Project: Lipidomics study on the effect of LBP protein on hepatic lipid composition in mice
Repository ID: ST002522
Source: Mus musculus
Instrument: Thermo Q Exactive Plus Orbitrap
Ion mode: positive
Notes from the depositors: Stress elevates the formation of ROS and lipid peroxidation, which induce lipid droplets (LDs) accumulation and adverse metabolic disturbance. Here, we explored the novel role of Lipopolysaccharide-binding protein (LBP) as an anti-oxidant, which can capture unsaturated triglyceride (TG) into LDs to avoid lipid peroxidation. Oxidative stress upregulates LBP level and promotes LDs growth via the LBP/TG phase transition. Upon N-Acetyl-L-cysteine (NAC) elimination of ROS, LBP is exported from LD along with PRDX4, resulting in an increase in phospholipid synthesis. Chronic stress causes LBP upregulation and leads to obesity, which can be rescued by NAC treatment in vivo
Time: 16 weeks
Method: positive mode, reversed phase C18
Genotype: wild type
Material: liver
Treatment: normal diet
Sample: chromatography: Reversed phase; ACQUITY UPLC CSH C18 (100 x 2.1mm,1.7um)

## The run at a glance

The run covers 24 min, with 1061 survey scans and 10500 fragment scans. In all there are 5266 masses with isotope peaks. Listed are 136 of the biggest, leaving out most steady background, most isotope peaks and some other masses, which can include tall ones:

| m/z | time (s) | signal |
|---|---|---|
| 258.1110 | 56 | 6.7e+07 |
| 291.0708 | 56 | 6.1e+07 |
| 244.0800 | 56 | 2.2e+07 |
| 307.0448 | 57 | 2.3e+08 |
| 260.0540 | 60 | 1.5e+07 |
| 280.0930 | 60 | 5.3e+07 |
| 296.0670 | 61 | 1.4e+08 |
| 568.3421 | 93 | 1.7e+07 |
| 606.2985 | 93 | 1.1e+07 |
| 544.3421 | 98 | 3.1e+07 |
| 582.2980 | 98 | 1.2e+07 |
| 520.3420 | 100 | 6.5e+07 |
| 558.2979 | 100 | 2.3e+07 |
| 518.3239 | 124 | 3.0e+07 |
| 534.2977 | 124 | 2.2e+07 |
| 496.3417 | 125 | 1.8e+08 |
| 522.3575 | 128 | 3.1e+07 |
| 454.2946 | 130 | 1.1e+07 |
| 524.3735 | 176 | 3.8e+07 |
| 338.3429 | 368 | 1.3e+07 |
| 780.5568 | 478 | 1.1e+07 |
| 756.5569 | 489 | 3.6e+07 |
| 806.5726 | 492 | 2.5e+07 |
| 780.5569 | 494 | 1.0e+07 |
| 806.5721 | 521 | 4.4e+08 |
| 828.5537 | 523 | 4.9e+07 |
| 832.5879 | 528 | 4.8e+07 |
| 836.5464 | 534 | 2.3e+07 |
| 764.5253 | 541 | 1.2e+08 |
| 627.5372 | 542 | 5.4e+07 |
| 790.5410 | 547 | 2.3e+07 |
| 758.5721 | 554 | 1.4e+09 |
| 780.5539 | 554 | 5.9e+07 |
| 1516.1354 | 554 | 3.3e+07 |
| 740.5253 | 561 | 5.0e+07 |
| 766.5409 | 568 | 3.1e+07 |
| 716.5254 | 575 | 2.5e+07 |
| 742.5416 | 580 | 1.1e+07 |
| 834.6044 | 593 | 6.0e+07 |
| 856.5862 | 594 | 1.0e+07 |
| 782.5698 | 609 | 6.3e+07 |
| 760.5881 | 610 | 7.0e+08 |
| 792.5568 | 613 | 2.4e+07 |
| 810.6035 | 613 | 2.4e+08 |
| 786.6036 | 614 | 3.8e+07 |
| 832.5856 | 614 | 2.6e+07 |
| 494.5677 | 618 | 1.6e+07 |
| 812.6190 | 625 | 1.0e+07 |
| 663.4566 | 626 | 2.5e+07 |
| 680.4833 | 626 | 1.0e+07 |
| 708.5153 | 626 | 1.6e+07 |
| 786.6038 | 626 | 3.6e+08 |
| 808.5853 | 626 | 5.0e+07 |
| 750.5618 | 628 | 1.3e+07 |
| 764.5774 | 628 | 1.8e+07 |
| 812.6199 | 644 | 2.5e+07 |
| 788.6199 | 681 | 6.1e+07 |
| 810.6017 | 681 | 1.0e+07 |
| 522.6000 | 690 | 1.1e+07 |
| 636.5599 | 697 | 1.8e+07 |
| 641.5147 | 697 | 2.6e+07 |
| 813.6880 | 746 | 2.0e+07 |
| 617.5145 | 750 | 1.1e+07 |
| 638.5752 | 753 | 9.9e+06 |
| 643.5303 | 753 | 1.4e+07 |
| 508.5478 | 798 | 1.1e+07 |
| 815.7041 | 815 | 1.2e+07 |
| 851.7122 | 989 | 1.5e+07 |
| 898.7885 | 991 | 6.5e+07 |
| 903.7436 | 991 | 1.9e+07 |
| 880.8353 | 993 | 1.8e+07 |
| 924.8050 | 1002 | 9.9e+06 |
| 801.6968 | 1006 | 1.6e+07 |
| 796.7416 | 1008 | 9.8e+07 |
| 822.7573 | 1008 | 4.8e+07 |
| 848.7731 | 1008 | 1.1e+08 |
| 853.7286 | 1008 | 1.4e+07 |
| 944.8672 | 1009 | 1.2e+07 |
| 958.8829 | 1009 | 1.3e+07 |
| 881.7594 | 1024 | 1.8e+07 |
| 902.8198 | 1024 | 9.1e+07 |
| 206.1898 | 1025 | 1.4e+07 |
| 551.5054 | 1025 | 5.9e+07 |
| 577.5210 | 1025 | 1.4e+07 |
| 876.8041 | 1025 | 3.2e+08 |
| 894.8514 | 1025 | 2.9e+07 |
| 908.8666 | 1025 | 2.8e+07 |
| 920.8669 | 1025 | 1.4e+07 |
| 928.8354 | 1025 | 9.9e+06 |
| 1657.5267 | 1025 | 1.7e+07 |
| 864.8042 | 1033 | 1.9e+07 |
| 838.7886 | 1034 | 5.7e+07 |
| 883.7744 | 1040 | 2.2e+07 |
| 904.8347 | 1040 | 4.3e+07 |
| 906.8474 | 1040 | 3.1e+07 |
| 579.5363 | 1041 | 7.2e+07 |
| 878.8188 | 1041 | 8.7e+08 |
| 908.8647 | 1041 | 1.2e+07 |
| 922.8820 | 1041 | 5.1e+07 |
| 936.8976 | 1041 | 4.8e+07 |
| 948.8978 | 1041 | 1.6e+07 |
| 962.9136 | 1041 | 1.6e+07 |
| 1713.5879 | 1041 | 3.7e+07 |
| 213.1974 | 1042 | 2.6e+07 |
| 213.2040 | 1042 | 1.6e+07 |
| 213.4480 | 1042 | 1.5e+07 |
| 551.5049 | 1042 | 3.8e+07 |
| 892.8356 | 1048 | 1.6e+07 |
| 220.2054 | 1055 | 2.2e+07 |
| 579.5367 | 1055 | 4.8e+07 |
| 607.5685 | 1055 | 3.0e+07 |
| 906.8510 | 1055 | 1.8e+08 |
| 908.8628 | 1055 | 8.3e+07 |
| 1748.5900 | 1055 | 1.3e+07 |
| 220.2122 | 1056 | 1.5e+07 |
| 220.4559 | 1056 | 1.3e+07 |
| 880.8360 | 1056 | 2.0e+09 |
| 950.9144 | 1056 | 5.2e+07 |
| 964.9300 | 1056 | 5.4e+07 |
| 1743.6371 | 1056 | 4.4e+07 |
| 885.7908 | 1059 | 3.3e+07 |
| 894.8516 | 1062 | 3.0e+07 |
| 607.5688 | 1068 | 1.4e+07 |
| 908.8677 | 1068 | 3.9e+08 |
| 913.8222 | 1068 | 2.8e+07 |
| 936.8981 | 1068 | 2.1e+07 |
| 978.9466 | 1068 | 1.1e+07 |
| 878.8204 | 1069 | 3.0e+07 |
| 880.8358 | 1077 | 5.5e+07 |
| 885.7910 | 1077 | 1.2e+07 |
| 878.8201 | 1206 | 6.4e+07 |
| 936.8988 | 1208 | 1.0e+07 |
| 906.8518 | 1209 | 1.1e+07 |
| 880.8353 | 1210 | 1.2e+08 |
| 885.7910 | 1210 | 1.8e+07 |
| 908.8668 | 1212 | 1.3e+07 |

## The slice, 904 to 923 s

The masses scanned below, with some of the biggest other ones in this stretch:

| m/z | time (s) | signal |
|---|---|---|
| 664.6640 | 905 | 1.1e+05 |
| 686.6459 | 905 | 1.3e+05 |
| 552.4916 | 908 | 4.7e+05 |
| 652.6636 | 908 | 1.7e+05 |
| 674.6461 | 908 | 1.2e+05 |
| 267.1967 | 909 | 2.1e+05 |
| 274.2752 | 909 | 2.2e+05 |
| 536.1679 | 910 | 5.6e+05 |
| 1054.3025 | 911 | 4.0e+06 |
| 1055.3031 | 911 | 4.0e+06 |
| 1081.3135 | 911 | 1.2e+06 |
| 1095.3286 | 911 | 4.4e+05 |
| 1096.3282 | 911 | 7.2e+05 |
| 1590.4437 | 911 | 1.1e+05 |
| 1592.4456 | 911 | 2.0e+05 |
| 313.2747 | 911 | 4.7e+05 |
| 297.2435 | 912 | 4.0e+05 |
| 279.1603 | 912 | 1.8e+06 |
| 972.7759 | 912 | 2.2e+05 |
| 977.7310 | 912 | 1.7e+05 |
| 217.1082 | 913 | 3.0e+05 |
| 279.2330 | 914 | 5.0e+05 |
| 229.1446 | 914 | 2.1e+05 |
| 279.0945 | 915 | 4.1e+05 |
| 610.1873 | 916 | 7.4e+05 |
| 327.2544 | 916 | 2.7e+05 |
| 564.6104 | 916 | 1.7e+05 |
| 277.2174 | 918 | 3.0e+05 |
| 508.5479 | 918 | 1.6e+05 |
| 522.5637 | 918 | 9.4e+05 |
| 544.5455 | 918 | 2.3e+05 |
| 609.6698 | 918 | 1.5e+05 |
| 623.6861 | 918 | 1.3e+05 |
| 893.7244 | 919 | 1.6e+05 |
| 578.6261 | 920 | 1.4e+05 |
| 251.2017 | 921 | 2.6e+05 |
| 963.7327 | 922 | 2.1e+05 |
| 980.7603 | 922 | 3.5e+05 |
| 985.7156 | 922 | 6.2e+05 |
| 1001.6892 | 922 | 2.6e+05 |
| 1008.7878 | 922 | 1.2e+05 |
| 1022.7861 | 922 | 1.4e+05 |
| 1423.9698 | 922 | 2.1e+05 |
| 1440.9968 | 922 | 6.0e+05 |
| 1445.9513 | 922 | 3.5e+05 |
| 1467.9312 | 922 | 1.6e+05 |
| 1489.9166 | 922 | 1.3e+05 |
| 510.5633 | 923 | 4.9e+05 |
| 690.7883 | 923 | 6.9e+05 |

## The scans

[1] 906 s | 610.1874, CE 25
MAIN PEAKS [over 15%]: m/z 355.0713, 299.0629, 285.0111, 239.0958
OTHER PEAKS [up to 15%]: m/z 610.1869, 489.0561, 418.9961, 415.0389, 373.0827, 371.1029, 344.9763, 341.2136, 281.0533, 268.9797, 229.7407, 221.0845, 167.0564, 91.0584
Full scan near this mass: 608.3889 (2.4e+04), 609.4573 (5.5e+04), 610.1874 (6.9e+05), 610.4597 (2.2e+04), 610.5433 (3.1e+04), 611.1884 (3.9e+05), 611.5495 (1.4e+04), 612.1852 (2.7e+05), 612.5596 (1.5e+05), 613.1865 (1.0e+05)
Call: Likely siloxane background ion. Confidence 0.95.

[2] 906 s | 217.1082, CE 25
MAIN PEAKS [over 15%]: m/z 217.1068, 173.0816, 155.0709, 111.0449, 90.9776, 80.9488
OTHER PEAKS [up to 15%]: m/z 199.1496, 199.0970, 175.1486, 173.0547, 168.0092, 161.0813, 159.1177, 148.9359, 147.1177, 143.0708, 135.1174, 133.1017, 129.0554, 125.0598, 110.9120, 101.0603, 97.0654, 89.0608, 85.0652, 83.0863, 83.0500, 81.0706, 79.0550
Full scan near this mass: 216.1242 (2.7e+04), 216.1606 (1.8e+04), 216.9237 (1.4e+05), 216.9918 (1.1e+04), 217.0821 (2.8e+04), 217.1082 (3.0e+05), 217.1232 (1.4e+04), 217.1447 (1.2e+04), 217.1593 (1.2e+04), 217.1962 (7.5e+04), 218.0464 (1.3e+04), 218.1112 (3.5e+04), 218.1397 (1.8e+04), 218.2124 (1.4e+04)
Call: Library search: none. No confident formula. Low-mass fragments fit 147.1177 C11H15+, 129.0554 C6H9O3+, 111.0449 C6H7O2+, 101.0603 C5H9O2+, 89.0608 C4H9O2+.

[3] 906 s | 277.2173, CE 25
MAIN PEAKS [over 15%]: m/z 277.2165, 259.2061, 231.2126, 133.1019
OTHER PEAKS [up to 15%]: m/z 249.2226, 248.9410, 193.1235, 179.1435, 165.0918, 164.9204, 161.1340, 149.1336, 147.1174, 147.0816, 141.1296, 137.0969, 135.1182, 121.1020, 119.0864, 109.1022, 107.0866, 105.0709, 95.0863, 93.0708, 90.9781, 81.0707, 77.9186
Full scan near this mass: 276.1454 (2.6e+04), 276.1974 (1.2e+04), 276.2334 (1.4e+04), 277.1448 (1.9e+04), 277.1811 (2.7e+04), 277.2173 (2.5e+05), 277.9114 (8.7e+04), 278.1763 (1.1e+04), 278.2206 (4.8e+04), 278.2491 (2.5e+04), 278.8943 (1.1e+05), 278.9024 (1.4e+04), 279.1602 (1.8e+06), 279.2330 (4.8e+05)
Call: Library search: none. No confident formula. Losses from the precursor: CO to 249.2226, CH2O2 to 231.2126. Low-mass fragments fit 161.1340 C12H17+, 149.1336 C11H17+, 137.0969 C9H13O+, 135.1182 C10H15+, 133.1019 C10H13+, 121.1020 C9H13+, 119.0864 C9H11+, 109.1022 C8H13+, 107.0866 C8H11+, 105.0709 C8H9+, 95.0863 C7H11+, 93.0708 C7H9+, 81.0707 C6H9+.

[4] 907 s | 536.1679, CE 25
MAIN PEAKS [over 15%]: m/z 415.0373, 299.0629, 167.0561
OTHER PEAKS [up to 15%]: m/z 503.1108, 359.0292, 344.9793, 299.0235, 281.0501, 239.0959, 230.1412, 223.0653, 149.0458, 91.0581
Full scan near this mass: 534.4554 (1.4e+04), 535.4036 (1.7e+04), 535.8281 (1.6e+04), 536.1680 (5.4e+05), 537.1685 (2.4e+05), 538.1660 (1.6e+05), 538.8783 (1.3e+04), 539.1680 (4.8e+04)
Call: Likely siloxane background ion. Confidence 0.95.

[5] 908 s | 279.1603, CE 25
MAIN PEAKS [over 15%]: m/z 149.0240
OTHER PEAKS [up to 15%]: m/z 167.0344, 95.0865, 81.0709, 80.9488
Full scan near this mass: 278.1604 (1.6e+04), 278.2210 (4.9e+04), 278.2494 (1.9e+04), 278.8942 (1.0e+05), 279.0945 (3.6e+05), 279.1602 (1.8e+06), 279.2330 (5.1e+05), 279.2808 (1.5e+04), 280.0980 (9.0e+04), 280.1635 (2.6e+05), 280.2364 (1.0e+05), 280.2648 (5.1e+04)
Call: C16H23O4+; most likely C16H22O4 as [M+H]+. No structure assigned. Confidence 0.98.
Assigned peaks: 149.0240 C8H5O3+

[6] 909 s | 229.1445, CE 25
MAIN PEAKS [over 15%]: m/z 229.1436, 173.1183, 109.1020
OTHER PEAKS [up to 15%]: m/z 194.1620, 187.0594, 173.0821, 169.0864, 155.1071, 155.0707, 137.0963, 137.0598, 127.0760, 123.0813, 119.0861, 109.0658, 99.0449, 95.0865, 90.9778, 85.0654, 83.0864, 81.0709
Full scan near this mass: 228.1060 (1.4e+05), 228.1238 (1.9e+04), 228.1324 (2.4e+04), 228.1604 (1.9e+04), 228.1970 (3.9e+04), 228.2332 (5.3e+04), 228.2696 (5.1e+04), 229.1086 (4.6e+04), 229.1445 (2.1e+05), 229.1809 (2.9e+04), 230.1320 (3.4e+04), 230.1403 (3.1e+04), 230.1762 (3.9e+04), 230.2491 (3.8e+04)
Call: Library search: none. Tentative formulas, best first: C12H21O4+ 0.54. Top candidate: [M+H]+ of C12H20O4. Under C12H21O4+: assigned ions: 173.1183 C9H17O3+, 173.0821 C8H13O4+, 169.0864 C9H13O3+, 155.1071 C9H15O2+, 155.0707 C8H11O3+, 137.0963 C9H13O+, 127.0760 C7H11O2+, 123.0813 C8H11O+, 119.0861 C9H11+, 109.1020 C8H13+, 109.0658 C7H9O+, 99.0449 C5H7O2+, 95.0865 C7H11+, 85.0654 C5H9O+, 83.0864 C6H11+, 81.0709 C6H9+.

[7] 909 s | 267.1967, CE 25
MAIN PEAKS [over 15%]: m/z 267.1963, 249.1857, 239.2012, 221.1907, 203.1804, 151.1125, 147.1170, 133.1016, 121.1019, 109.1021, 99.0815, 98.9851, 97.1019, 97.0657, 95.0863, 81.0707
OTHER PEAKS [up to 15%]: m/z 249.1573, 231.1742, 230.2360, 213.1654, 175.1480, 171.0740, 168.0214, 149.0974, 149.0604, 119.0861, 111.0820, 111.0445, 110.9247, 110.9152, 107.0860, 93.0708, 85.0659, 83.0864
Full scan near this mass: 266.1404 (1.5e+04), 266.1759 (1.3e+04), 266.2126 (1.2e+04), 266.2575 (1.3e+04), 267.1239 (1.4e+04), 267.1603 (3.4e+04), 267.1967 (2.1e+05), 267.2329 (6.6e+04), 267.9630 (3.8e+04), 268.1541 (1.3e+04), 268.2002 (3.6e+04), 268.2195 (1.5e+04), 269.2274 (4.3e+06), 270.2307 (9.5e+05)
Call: Composition C16H27O3+; not identified further. Confidence 1.00.
Assigned peaks: 267.1963 precursor; 213.1654 C16H21+ (loss of 3 H2O); 203.1804 C15H23+ (loss of CH2O2 + H2O); 151.1125 C10H15O+; 149.0974 C10H13O+; 133.1016 C10H13+; 121.1019 C9H13+; 119.0861 C9H11+; 111.0820 C7H11O+; 111.0445 C6H7O2+; 109.1021 C8H13+; 107.0860 C8H11+; 99.0815 C6H11O+; 97.1019 C7H13+; 97.0657 C6H9O+; 95.0863 C7H11+; 93.0708 C7H9+; 85.0659 C5H9O+; 83.0864 C6H11+; 81.0707 C6H9+

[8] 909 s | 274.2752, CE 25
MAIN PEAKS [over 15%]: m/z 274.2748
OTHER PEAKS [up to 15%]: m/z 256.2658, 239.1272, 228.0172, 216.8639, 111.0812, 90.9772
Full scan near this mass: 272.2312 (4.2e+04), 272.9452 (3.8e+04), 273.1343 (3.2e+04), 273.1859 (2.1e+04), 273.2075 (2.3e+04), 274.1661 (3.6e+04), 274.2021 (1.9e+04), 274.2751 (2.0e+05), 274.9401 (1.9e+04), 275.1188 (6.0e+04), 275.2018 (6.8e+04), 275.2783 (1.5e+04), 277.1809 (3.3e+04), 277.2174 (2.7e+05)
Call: Tentative composition C16H36NO2+. A better scan would help confirm this.

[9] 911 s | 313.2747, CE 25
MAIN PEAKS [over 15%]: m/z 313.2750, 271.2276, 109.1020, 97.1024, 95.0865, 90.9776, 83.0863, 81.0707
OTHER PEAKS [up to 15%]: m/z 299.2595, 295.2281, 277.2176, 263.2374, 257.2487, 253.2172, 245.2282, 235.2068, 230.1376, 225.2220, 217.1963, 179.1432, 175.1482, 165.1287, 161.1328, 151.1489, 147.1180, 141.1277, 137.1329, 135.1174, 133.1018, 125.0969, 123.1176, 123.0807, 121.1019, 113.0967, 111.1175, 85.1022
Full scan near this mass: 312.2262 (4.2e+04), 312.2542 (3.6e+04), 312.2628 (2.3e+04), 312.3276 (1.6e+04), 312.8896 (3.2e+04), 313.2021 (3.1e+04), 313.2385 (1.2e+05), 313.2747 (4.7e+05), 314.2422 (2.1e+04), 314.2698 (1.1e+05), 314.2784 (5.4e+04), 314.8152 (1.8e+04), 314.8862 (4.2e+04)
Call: Composition C19H37O3+; not identified further. Confidence 0.99.
Assigned peaks: 313.2750 precursor; 299.2595 C18H35O3+ (loss of CH2); 257.2487 C16H33O2+ (loss of C3H4O); 245.2282 C18H29+; 235.2068 C16H27O+; 217.1963 C16H25+; 165.1287 C11H17O+; 151.1489 C11H19+; 147.1180 C11H15+; 141.1277 C9H17O+; 137.1329 C10H17+; 135.1174 C10H15+; 133.1018 C10H13+; 125.0969 C8H13O+; 123.1176 C9H15+; 123.0807 C8H11O+; 121.1019 C9H13+; 113.0967 C7H13O+; 111.1175 C8H15+; 109.1020 C8H13+; 97.1024 C7H13+; 95.0865 C7H11+; 85.1022 C6H13+; 83.0863 C6H11+; 81.0707 C6H9+

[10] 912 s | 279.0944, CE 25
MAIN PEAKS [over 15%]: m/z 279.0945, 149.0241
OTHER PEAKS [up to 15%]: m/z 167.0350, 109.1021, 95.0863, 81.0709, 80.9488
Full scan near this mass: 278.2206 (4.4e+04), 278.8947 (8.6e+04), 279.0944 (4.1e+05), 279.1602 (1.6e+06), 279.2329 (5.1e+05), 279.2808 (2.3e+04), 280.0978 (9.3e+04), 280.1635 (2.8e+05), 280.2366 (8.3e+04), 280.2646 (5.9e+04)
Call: Composition C18H16OP+; not identified further. Much of the strong signal is not assigned to this ion. The spectrum may be mixed.

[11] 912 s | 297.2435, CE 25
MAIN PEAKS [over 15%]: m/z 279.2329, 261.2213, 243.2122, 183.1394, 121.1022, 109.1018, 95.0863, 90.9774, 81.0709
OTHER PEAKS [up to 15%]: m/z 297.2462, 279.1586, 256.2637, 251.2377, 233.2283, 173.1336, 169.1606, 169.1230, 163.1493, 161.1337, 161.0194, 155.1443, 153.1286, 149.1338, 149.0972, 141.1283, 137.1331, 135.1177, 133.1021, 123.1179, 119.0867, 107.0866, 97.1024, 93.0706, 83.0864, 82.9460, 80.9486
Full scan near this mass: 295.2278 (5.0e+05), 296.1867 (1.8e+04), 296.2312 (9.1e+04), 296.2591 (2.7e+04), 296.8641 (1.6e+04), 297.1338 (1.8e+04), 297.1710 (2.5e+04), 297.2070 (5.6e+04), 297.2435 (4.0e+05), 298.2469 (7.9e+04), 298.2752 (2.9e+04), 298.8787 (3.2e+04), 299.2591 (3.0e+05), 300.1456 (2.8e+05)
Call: Composition C18H33O3+; not identified further. Confidence 1.00.
Assigned peaks: 297.2462 precursor; 243.2122 C18H27+ (loss of 3 H2O); 233.2283 C17H29+ (loss of CH2O2 + H2O); 183.1394 C11H19O2+; 169.1606 C11H21O+; 169.1230 C10H17O2+; 163.1493 C12H19+; 161.1337 C12H17+; 155.1443 C10H19O+; 153.1286 C10H17O+; 149.1338 C11H17+; 149.0972 C10H13O+; 141.1283 C9H17O+; 137.1331 C10H17+; 135.1177 C10H15+; 133.1021 C10H13+; 123.1179 C9H15+; 121.1022 C9H13+; 119.0867 C9H11+; 109.1018 C8H13+; 107.0866 C8H11+; 97.1024 C7H13+; 95.0863 C7H11+; 93.0706 C7H9+; 83.0864 C6H11+; 81.0709 C6H9+

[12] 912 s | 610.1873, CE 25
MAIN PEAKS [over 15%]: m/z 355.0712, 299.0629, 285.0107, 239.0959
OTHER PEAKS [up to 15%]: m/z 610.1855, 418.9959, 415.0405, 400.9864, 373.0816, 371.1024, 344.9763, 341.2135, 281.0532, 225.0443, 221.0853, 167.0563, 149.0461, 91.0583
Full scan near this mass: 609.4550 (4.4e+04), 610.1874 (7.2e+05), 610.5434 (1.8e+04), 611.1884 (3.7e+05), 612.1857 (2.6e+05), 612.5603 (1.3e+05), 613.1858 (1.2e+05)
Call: Likely siloxane background ion. Confidence 0.95.

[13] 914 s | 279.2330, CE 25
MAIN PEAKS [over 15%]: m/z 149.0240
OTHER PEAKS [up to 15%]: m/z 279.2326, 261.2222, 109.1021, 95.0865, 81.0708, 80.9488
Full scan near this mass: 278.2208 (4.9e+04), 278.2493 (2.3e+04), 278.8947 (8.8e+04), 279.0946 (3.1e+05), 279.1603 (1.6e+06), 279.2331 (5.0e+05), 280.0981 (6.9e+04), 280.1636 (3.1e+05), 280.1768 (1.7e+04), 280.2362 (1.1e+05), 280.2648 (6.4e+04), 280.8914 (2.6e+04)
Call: Composition C18H31O2+; not identified further. A better scan would help confirm this. Much of the strong signal is not assigned to this ion. The spectrum may be mixed.

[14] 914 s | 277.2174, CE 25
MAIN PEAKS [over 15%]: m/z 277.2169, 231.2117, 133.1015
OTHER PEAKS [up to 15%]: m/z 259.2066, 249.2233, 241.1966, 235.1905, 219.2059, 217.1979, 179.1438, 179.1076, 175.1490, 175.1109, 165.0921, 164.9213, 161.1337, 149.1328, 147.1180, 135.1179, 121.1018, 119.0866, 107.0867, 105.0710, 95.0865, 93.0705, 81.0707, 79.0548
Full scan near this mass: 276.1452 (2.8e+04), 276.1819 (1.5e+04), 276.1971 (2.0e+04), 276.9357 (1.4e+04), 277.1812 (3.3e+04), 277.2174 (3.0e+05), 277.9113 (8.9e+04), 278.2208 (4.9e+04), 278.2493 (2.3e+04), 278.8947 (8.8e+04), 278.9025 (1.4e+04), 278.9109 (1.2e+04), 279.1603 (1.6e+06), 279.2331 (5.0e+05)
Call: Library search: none. No confident formula. Losses from the precursor: CO to 249.2233, 2 H2O to 241.1966, CH2O2 to 231.2117, C2H4O2 to 217.1979. Low-mass fragments fit 161.1337 C12H17+, 147.1180 C11H15+, 135.1179 C10H15+, 121.1018 C9H13+, 119.0866 C9H11+, 107.0867 C8H11+, 105.0710 C8H9+, 95.0865 C7H11+, 93.0705 C7H9+, 81.0707 C6H9+, 79.0548 C6H7+.

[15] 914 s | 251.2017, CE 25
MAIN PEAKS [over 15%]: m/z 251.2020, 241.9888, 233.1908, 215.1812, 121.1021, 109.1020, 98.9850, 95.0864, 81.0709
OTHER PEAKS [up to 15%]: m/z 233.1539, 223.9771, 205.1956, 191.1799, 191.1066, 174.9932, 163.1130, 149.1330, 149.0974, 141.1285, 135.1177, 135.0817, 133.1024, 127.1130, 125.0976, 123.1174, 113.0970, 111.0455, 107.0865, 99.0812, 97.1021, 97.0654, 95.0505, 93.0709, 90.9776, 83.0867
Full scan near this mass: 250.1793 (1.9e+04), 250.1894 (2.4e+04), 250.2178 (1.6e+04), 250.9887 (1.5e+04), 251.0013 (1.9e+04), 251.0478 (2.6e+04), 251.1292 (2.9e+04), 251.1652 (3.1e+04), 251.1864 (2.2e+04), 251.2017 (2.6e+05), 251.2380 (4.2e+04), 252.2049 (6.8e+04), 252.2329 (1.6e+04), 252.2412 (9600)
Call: Composition C16H27O2+; not identified further. Confidence 1.00.
Assigned peaks: 251.2020 precursor; 215.1812 C16H23+ (loss of 2 H2O); 163.1130 C11H15O+ (loss of C5H12O); 149.1330 C11H17+; 149.0974 C10H13O+; 141.1285 C9H17O+; 135.1177 C10H15+; 135.0817 C9H11O+; 133.1024 C10H13+; 127.1130 C8H15O+; 125.0976 C8H13O+; 123.1174 C9H15+; 121.1021 C9H13+; 113.0970 C7H13O+; 111.0455 C6H7O2+; 109.1020 C8H13+; 107.0865 C8H11+; 99.0812 C6H11O+; 97.1021 C7H13+; 97.0654 C6H9O+; 95.0864 C7H11+; 95.0505 C6H7O+; 93.0709 C7H9+; 83.0867 C6H11+; 81.0709 C6H9+

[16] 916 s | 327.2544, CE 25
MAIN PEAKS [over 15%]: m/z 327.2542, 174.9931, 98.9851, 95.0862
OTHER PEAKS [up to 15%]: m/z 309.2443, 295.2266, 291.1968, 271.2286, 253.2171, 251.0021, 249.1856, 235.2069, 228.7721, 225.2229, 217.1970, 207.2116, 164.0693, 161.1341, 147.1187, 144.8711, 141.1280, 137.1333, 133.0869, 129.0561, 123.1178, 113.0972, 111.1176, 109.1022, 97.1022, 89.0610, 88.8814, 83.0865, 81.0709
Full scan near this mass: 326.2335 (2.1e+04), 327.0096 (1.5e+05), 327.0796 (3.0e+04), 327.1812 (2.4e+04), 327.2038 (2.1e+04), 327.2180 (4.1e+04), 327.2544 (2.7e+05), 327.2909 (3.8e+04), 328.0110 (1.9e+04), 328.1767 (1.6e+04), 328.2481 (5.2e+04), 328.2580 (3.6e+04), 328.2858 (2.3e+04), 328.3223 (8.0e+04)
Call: Composition C19H35O4+; not identified further. A better scan would help confirm this. The spectrum may be mixed.

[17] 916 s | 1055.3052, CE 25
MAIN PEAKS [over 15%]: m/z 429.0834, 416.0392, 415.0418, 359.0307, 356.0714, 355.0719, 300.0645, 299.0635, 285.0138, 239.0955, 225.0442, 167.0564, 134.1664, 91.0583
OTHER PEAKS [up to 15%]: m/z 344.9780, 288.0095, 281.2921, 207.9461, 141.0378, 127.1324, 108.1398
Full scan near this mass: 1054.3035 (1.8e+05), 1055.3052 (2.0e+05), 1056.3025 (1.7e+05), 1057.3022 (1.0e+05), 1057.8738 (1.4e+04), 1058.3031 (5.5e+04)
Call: Likely siloxane background ion. Confidence 0.95.

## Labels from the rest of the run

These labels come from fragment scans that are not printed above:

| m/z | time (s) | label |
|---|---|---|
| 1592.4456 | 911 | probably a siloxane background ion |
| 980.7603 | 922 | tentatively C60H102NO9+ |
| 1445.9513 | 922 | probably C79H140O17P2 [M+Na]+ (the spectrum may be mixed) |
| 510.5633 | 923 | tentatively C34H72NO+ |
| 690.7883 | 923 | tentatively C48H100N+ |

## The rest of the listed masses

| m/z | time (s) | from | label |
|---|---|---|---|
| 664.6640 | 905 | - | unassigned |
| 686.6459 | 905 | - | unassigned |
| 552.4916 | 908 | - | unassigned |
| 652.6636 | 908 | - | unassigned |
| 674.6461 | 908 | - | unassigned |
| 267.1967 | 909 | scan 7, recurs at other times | C16H27O3+ (perhaps background, or a peak's tail) |
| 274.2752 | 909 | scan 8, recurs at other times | tentatively C16H36NO2+ (perhaps background, or a peak's tail) |
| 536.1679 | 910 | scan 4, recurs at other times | probably a siloxane background ion (perhaps background, or a peak's tail) |
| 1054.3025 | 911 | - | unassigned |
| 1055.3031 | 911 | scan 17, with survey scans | probably an isotope peak of 1054.3025 |
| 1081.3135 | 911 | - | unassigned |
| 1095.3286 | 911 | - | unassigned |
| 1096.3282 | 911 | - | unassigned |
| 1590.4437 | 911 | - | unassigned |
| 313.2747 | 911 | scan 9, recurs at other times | C19H37O3+ (perhaps background, or a peak's tail) |
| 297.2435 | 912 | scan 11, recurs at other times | C18H33O3+ (perhaps background, or a peak's tail) |
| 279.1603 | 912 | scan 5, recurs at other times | probably C16H22O4 [M+H]+ (perhaps background, or a peak's tail) |
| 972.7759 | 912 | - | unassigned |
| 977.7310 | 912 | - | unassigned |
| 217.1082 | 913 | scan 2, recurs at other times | unassigned (perhaps background, or a peak's tail) |
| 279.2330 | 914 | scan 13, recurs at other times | probably C18H31O2+ (the spectrum may be mixed) (perhaps background, or a peak's tail) |
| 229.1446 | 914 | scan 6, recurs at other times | unassigned (perhaps background, or a peak's tail) |
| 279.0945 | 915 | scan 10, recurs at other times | probably C18H16OP+ (the spectrum may be mixed) (perhaps background, or a peak's tail) |
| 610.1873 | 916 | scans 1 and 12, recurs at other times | probably a siloxane background ion (perhaps background, or a peak's tail) |
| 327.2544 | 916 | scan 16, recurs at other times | probably C19H35O4+ (the spectrum may be mixed) (perhaps background, or a peak's tail) |
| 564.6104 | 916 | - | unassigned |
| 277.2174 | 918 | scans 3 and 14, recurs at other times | unassigned (perhaps background, or a peak's tail) |
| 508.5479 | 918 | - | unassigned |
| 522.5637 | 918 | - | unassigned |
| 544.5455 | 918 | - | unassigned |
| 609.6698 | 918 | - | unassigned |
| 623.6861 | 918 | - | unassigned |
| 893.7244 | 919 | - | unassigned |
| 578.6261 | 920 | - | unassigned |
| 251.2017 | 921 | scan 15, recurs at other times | C16H27O2+ (perhaps background, or a peak's tail) |
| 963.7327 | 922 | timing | probably [M+H]+ of the molecule that gives 980.7603 (tentatively C60H98O9) |
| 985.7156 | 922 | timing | probably [M+Na]+ of the molecule that gives 980.7603 (tentatively C60H98O9) |
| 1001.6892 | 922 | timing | probably [M+K]+ of the molecule that gives 980.7603 (tentatively C60H98O9) |
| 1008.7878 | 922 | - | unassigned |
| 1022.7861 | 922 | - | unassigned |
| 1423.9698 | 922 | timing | probably [M+H]+ of the molecule that gives 1445.9513 (C79H140O17P2) |
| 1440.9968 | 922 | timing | probably [M+NH4]+ of the molecule that gives 1445.9513 (C79H140O17P2) |
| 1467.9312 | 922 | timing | probably [M+2Na-H]+ of the molecule that gives 1445.9513 (C79H140O17P2) |
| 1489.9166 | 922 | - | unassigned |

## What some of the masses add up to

- At 922 s, 4 masses probably come from one molecule, C79H140O17P2: 1445.9513 [M+Na]+, 1423.9698 [M+H]+, 1440.9968 [M+NH4]+ and 1467.9312 [M+2Na-H]+.
- At 922 s, 4 masses probably come from one molecule, C60H98O9: 980.7603 [M+NH4]+, 963.7327 [M+H]+, 985.7156 [M+Na]+ and 1001.6892 [M+K]+.